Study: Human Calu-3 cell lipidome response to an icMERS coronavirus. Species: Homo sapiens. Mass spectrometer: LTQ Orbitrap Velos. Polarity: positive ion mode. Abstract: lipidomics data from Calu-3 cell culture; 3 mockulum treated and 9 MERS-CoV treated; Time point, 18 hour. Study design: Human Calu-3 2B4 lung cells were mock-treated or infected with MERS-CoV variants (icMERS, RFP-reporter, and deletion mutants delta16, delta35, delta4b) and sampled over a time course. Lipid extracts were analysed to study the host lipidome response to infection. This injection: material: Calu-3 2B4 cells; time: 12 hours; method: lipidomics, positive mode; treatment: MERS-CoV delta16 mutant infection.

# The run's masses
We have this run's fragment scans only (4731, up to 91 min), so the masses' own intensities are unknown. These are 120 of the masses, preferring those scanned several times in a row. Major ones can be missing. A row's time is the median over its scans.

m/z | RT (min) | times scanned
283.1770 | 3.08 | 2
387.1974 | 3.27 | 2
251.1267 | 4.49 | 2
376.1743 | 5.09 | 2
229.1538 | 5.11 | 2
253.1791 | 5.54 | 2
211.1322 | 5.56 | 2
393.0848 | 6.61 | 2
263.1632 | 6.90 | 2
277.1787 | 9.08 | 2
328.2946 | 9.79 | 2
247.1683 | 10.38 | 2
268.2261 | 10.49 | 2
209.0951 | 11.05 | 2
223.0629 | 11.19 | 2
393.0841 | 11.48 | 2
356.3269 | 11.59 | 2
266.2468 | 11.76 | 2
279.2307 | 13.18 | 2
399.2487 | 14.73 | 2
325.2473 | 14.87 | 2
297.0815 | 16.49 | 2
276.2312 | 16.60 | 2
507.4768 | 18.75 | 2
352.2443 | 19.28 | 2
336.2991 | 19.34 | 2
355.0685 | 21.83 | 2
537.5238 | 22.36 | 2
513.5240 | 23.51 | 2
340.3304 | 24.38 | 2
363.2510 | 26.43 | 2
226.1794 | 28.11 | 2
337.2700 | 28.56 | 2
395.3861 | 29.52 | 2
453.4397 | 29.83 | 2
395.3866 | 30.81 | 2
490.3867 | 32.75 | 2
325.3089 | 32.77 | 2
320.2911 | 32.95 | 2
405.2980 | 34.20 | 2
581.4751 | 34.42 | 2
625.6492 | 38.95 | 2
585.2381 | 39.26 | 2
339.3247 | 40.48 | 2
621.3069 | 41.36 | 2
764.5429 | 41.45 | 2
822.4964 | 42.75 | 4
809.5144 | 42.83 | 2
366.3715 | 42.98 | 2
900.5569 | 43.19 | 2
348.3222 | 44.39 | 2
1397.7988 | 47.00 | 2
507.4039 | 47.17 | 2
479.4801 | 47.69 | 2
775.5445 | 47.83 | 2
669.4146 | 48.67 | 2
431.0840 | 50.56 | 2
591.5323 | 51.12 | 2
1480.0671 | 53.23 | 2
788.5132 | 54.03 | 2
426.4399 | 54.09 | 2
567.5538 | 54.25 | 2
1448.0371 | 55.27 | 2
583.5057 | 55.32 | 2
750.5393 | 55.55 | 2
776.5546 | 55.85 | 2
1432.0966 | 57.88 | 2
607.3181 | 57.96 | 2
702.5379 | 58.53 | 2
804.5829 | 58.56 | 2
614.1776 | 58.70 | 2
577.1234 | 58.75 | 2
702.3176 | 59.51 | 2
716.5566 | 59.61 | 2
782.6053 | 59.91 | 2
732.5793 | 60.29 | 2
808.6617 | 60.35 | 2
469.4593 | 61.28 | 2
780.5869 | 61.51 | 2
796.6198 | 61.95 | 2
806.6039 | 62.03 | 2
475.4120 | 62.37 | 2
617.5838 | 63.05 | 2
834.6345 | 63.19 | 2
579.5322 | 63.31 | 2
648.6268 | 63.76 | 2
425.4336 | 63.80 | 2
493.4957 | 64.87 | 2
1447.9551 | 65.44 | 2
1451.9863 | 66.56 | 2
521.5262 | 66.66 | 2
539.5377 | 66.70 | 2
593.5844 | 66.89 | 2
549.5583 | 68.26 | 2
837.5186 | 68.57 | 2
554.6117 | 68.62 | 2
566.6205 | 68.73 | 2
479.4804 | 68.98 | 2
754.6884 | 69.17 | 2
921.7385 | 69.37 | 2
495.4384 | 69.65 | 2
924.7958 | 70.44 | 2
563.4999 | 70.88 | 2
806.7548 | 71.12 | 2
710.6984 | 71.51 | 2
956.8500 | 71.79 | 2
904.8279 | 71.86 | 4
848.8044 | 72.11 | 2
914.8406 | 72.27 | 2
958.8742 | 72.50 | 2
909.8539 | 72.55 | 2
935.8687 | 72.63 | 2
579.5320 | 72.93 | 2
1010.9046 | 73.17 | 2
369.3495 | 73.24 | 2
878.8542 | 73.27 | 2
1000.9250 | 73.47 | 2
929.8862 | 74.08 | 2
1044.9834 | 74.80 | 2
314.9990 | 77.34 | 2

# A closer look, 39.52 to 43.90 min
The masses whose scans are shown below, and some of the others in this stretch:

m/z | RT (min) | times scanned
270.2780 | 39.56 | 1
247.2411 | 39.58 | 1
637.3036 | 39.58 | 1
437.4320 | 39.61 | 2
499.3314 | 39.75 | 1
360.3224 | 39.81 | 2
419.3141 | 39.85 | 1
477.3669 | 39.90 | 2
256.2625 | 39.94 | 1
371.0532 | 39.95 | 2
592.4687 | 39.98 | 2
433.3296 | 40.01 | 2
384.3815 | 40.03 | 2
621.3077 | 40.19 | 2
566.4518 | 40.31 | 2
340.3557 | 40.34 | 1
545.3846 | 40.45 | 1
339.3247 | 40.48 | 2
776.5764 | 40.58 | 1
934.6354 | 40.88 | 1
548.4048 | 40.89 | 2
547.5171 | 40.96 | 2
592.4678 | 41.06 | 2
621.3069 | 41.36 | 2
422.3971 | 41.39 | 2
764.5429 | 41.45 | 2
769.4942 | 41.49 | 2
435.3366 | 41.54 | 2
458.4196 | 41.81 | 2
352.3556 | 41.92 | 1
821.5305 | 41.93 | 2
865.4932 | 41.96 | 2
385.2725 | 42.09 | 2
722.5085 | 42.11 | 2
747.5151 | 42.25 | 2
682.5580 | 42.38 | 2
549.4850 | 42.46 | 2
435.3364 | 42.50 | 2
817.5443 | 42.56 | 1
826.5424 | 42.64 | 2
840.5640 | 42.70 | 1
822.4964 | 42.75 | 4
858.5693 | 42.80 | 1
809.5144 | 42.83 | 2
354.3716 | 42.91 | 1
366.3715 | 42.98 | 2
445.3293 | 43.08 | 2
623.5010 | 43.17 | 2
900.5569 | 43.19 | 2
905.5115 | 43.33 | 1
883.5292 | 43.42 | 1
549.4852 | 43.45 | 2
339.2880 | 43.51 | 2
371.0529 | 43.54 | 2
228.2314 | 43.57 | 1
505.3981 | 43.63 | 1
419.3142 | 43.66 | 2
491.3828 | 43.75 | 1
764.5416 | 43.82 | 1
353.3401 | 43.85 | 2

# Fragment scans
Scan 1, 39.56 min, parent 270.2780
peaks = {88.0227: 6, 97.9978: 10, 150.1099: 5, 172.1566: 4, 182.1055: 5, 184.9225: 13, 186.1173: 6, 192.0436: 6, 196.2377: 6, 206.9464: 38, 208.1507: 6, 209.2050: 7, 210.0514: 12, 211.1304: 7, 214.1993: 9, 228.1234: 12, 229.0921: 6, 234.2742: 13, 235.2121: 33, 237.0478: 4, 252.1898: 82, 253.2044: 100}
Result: Best ion formula, uncertain: C17H36NO+. A better scan would help confirm this. Some main peaks are unassigned, so the spectrum may be mixed.

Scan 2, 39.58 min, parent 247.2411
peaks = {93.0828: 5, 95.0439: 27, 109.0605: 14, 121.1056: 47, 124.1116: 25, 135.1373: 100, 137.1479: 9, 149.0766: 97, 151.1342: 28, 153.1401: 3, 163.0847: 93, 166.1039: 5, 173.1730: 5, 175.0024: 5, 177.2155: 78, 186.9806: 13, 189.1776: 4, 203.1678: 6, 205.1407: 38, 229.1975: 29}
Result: Composition C18H31+; not identified further. A better scan would help confirm this. Some main peaks are unassigned, so the spectrum may be mixed.

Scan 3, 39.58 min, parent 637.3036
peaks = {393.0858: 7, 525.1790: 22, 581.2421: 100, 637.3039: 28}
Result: Tentative formulas, best first: C29H49O15+ 0.80. The first would be C29H48O15 as [M+H]+. Assuming C29H49O15+: fragments: 581.2421 C25H41O15+, 525.1790 C21H33O15+, 393.0858 C11H21O15+. Losses from the precursor: C4H8 to 581.2421.

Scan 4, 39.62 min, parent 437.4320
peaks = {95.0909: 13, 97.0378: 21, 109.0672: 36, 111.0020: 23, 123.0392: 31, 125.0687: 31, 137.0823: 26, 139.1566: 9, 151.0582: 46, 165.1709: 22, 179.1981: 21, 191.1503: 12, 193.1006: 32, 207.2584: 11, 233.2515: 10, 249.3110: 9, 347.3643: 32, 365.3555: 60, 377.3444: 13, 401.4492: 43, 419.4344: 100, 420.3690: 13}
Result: Composition C29H57O2+; not identified further. A better scan would help confirm this. Some main peaks are unassigned, so the spectrum may be mixed.

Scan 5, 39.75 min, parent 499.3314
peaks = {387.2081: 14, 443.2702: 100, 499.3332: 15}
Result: Best ion formula, uncertain: C31H48O3P+. Likely class: Benzene and substituted derivatives.
Peak formulas, by exact mass:
  499.3332 precursor
  443.2702 C27H40O3P+ (loss of C4H8)
  387.2081 C23H32O3P+

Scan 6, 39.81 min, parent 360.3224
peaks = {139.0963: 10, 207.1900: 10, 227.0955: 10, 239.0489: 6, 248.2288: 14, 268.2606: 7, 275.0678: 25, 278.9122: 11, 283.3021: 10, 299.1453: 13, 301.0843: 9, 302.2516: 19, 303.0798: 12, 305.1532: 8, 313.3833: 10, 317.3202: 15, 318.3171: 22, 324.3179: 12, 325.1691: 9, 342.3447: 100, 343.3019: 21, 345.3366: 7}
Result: Composition C22H43NNaO+; not identified further. This ion alone may not settle the call. Some main peaks are unassigned, so the spectrum may be mixed.

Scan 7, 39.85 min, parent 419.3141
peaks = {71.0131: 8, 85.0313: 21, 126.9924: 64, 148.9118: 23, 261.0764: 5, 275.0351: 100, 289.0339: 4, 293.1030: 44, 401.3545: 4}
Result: Best ion formula, uncertain: C26H43O4+. A better scan would help confirm this. Some main peaks are unassigned, so the spectrum may be mixed.

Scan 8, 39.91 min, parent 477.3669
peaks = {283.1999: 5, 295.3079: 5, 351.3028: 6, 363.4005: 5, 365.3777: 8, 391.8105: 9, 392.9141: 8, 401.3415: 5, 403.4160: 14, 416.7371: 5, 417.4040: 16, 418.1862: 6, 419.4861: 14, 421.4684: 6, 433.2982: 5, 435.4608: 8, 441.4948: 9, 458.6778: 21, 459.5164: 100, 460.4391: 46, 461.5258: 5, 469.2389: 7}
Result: Best ion formula, uncertain: C28H49N2O4+. A better scan would help confirm this.

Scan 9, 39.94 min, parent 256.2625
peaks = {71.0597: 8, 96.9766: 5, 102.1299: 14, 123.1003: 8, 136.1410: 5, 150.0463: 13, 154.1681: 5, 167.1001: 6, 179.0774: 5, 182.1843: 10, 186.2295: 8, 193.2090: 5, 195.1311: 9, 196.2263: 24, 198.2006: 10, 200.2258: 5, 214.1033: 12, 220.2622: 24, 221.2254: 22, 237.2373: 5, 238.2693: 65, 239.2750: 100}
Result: Best ion formula, uncertain: C16H34NO+. Some main peaks are unassigned, so the spectrum may be mixed.

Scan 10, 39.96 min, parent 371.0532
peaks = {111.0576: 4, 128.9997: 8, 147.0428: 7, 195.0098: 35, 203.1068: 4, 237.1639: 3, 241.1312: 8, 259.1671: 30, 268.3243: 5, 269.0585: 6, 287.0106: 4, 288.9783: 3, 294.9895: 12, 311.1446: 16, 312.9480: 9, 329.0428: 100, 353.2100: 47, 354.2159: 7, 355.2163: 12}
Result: Reads as metal adduct ion. A better scan would help confirm this.

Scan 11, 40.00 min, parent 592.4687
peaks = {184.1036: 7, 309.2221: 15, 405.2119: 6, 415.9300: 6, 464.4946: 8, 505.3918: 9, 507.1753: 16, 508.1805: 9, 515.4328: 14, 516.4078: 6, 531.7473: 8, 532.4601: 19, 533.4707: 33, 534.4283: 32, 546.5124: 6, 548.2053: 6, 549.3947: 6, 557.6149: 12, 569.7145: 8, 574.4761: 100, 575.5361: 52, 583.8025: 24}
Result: Composition C32H67NO6P+; not identified further. A better scan would help confirm this.

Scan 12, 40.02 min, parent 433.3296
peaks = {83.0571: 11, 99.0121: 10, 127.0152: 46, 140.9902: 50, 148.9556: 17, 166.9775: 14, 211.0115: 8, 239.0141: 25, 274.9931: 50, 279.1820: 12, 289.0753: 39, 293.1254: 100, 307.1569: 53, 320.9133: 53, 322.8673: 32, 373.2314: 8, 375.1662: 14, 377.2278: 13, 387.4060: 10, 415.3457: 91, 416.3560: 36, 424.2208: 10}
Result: Best ion formula, uncertain: C27H45O4+. A better scan would help confirm this. Some main peaks are unassigned, so the spectrum may be mixed.

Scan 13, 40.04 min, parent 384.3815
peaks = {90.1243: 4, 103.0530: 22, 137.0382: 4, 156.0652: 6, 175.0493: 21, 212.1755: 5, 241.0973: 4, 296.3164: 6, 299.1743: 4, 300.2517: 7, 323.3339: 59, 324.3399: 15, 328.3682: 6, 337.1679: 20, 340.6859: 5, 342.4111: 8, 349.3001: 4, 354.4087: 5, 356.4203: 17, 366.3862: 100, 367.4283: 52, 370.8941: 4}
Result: Best ion formula, uncertain: C24H50NO2+. Some main peaks are unassigned, so the spectrum may be mixed.

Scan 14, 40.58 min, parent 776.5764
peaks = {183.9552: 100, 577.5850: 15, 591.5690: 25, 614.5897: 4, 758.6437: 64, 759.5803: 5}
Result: Best ion formula, uncertain: C42H83NO9P+.
Peak formulas, by exact mass:
  591.5690 C39H75O3+

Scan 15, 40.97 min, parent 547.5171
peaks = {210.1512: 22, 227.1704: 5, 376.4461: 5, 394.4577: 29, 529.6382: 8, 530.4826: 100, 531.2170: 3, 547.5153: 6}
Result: Tentative formulas, best first: C35H67N2O2+ 0.10.

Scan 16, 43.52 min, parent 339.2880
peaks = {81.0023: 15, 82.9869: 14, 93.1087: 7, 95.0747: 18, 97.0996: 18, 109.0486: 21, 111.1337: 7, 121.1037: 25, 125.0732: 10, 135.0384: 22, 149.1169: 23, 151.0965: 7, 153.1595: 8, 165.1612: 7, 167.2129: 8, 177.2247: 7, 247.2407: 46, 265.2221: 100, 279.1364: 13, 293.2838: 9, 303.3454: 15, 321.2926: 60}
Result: Best ion formula, uncertain: C21H39O3+. Some main peaks are unassigned, so the spectrum may be mixed.

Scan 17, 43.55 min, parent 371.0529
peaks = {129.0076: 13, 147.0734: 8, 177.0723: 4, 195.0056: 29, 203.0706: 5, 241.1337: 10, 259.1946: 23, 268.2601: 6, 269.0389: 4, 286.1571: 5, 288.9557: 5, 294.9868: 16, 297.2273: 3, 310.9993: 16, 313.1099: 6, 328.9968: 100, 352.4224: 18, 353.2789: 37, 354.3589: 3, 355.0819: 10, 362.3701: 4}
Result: Reads as metal adduct ion. A better scan would help confirm this.

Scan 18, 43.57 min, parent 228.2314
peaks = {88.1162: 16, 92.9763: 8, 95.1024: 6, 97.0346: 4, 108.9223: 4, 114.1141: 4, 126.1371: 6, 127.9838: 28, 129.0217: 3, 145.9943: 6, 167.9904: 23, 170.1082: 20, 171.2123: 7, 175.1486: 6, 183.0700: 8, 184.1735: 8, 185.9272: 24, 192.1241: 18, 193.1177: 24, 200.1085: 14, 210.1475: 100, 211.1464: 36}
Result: Best ion formula, uncertain: C14H30NO+. A better scan would help confirm this. Some main peaks are unassigned, so the spectrum may be mixed.

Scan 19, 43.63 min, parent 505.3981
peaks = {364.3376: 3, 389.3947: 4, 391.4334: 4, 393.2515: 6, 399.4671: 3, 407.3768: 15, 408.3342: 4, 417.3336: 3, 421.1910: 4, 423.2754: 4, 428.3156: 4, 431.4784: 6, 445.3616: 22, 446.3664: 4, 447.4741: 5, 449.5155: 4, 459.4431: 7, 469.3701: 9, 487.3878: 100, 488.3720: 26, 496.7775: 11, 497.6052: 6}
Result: C30H53N2O4+; most likely C30H52N2O4 as [M+H]+. No structure assigned.
Peak formulas, by exact mass:
  488.3720 C30H50NO4+ (loss of NH3)
  487.3878 C30H51N2O3+ (loss of H2O)
  428.3156 C27H42NO3+
Possible structures (probability):
  N-epsilon-Lithocholyllysine, CC(CCC(=O)NCCCCC(N)C(=O)O)C1CCC2C3CCC4CC(O)CCC4(C)C3CCC12C as [M+H]+: 0.22
  CC(CCC(=O)NCCN1CCCC1)C1CCC2C3C(O)CC4CC(O)CCC4(C)C3CC(O)C12C as [M+H]+: 0.06
  CC(C)(O)C1CCC(C)(C2C(O)CC3(C)C4CCC5C(C)(C)C(=NO)CCC56CC46CCC23C)O1 as [M+NH4]+: 0.04
  none of these: 0.68

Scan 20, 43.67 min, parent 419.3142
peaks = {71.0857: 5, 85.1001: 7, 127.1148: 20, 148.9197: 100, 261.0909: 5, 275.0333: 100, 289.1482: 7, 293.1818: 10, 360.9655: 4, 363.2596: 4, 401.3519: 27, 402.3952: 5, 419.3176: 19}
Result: Composition C26H43O4+; not identified further. A better scan would help confirm this. Some main peaks are unassigned, so the spectrum may be mixed.

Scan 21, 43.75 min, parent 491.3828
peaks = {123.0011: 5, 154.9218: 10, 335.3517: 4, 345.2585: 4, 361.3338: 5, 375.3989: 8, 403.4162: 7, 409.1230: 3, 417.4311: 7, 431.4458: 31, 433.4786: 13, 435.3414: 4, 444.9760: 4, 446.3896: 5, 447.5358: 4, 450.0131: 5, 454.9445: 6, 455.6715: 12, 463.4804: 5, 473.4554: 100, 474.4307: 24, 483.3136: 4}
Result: Best ion formula, uncertain: C29H51N2O4+. A better scan would help confirm this. Some main peaks are unassigned, so the spectrum may be mixed.

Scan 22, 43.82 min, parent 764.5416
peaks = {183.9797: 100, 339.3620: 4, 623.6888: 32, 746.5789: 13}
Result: Probably PS 34:0, C40H78NO10P, as [M+H]+. A better scan would help confirm this.
Peak formulas, by exact mass:
  339.3620 C23H47O+

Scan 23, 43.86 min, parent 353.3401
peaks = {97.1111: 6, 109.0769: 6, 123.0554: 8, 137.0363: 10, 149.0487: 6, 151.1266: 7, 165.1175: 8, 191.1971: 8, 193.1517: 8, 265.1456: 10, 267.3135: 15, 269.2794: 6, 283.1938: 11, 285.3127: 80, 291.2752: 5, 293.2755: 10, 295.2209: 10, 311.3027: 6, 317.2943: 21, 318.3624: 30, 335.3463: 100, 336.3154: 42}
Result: Composition C23H45O2+; not identified further. A better scan would help confirm this. Some main peaks are unassigned, so the spectrum may be mixed.

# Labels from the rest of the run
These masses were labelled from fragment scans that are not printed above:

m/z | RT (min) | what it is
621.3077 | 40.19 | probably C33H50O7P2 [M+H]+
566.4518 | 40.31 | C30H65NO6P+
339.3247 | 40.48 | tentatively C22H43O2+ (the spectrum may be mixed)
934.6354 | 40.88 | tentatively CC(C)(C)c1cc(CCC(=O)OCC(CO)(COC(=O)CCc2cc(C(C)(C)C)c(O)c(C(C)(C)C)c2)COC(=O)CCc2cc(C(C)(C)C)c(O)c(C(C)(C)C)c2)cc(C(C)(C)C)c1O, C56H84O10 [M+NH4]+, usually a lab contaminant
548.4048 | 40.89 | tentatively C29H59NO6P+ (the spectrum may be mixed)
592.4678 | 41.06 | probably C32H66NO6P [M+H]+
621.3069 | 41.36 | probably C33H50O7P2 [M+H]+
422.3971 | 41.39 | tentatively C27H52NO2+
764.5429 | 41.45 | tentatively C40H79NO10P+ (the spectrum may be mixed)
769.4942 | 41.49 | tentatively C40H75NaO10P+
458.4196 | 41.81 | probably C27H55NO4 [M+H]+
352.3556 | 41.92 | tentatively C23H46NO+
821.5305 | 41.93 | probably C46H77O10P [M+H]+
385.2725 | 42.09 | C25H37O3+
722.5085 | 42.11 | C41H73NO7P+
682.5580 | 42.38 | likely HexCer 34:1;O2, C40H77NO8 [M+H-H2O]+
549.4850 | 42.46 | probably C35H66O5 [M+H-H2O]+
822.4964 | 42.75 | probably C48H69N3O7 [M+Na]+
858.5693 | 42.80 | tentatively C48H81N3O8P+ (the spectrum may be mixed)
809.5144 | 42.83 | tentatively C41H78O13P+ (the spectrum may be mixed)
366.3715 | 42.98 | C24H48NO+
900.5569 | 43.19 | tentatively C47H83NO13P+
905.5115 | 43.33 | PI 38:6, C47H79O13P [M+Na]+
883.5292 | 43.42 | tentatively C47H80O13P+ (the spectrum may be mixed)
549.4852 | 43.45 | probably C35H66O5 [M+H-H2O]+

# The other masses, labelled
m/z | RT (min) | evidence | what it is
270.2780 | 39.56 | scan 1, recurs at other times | tentatively C17H36NO+ (the spectrum may be mixed) (perhaps background, or a peak's tail)
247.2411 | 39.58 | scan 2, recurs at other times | probably C18H31+ (the spectrum may be mixed) (perhaps background, or a peak's tail)
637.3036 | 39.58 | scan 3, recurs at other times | not assigned (perhaps background, or a peak's tail)
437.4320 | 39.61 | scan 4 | probably C29H57O2+ (the spectrum may be mixed)
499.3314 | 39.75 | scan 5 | tentatively C31H48O3P+
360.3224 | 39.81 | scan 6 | probably C22H43NNaO+ (the spectrum may be mixed)
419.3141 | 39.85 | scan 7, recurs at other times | tentatively C26H43O4+ (the spectrum may be mixed) (perhaps background, or a peak's tail)
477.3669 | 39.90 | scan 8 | tentatively C28H49N2O4+
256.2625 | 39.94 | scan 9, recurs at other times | tentatively C16H34NO+ (the spectrum may be mixed) (perhaps background, or a peak's tail)
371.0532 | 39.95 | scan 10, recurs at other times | probably a metal adduct ion (perhaps background, or a peak's tail)
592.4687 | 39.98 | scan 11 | probably C32H67NO6P+
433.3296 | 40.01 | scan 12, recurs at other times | tentatively C27H45O4+ (the spectrum may be mixed) (perhaps background, or a peak's tail)
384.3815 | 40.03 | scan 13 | tentatively C24H50NO2+ (the spectrum may be mixed)
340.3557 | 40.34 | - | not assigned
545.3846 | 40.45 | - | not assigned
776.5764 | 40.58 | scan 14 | tentatively C42H83NO9P+
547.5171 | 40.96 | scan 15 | not assigned
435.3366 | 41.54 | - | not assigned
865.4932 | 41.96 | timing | probably [M+2Na-H]+ of the molecule that gives 821.5305 (C46H77O10P)
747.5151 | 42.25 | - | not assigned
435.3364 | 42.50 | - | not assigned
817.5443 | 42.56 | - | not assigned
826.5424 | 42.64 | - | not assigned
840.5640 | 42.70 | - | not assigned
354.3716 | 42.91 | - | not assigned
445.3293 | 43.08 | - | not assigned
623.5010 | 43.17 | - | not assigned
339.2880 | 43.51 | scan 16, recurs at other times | tentatively C21H39O3+ (the spectrum may be mixed) (perhaps background, or a peak's tail)
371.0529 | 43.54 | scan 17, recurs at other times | probably a metal adduct ion (perhaps background, or a peak's tail)
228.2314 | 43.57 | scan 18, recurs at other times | tentatively C14H30NO+ (the spectrum may be mixed) (perhaps background, or a peak's tail)
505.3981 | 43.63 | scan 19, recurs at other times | probably C30H52N2O4 [M+H]+ (perhaps background, or a peak's tail)
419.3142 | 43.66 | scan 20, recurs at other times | probably C26H43O4+ (the spectrum may be mixed) (perhaps background, or a peak's tail)
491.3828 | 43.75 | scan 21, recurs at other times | tentatively C29H51N2O4+ (the spectrum may be mixed) (perhaps background, or a peak's tail)
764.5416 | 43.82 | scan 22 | likely PS 34:0, C40H78NO10P [M+H]+
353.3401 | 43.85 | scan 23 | probably C23H45O2+ (the spectrum may be mixed)

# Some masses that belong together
- At 41.93 min, 2 masses probably come from one molecule, C46H77O10P: 821.5305 [M+H]+ and 865.4932 [M+2Na-H]+.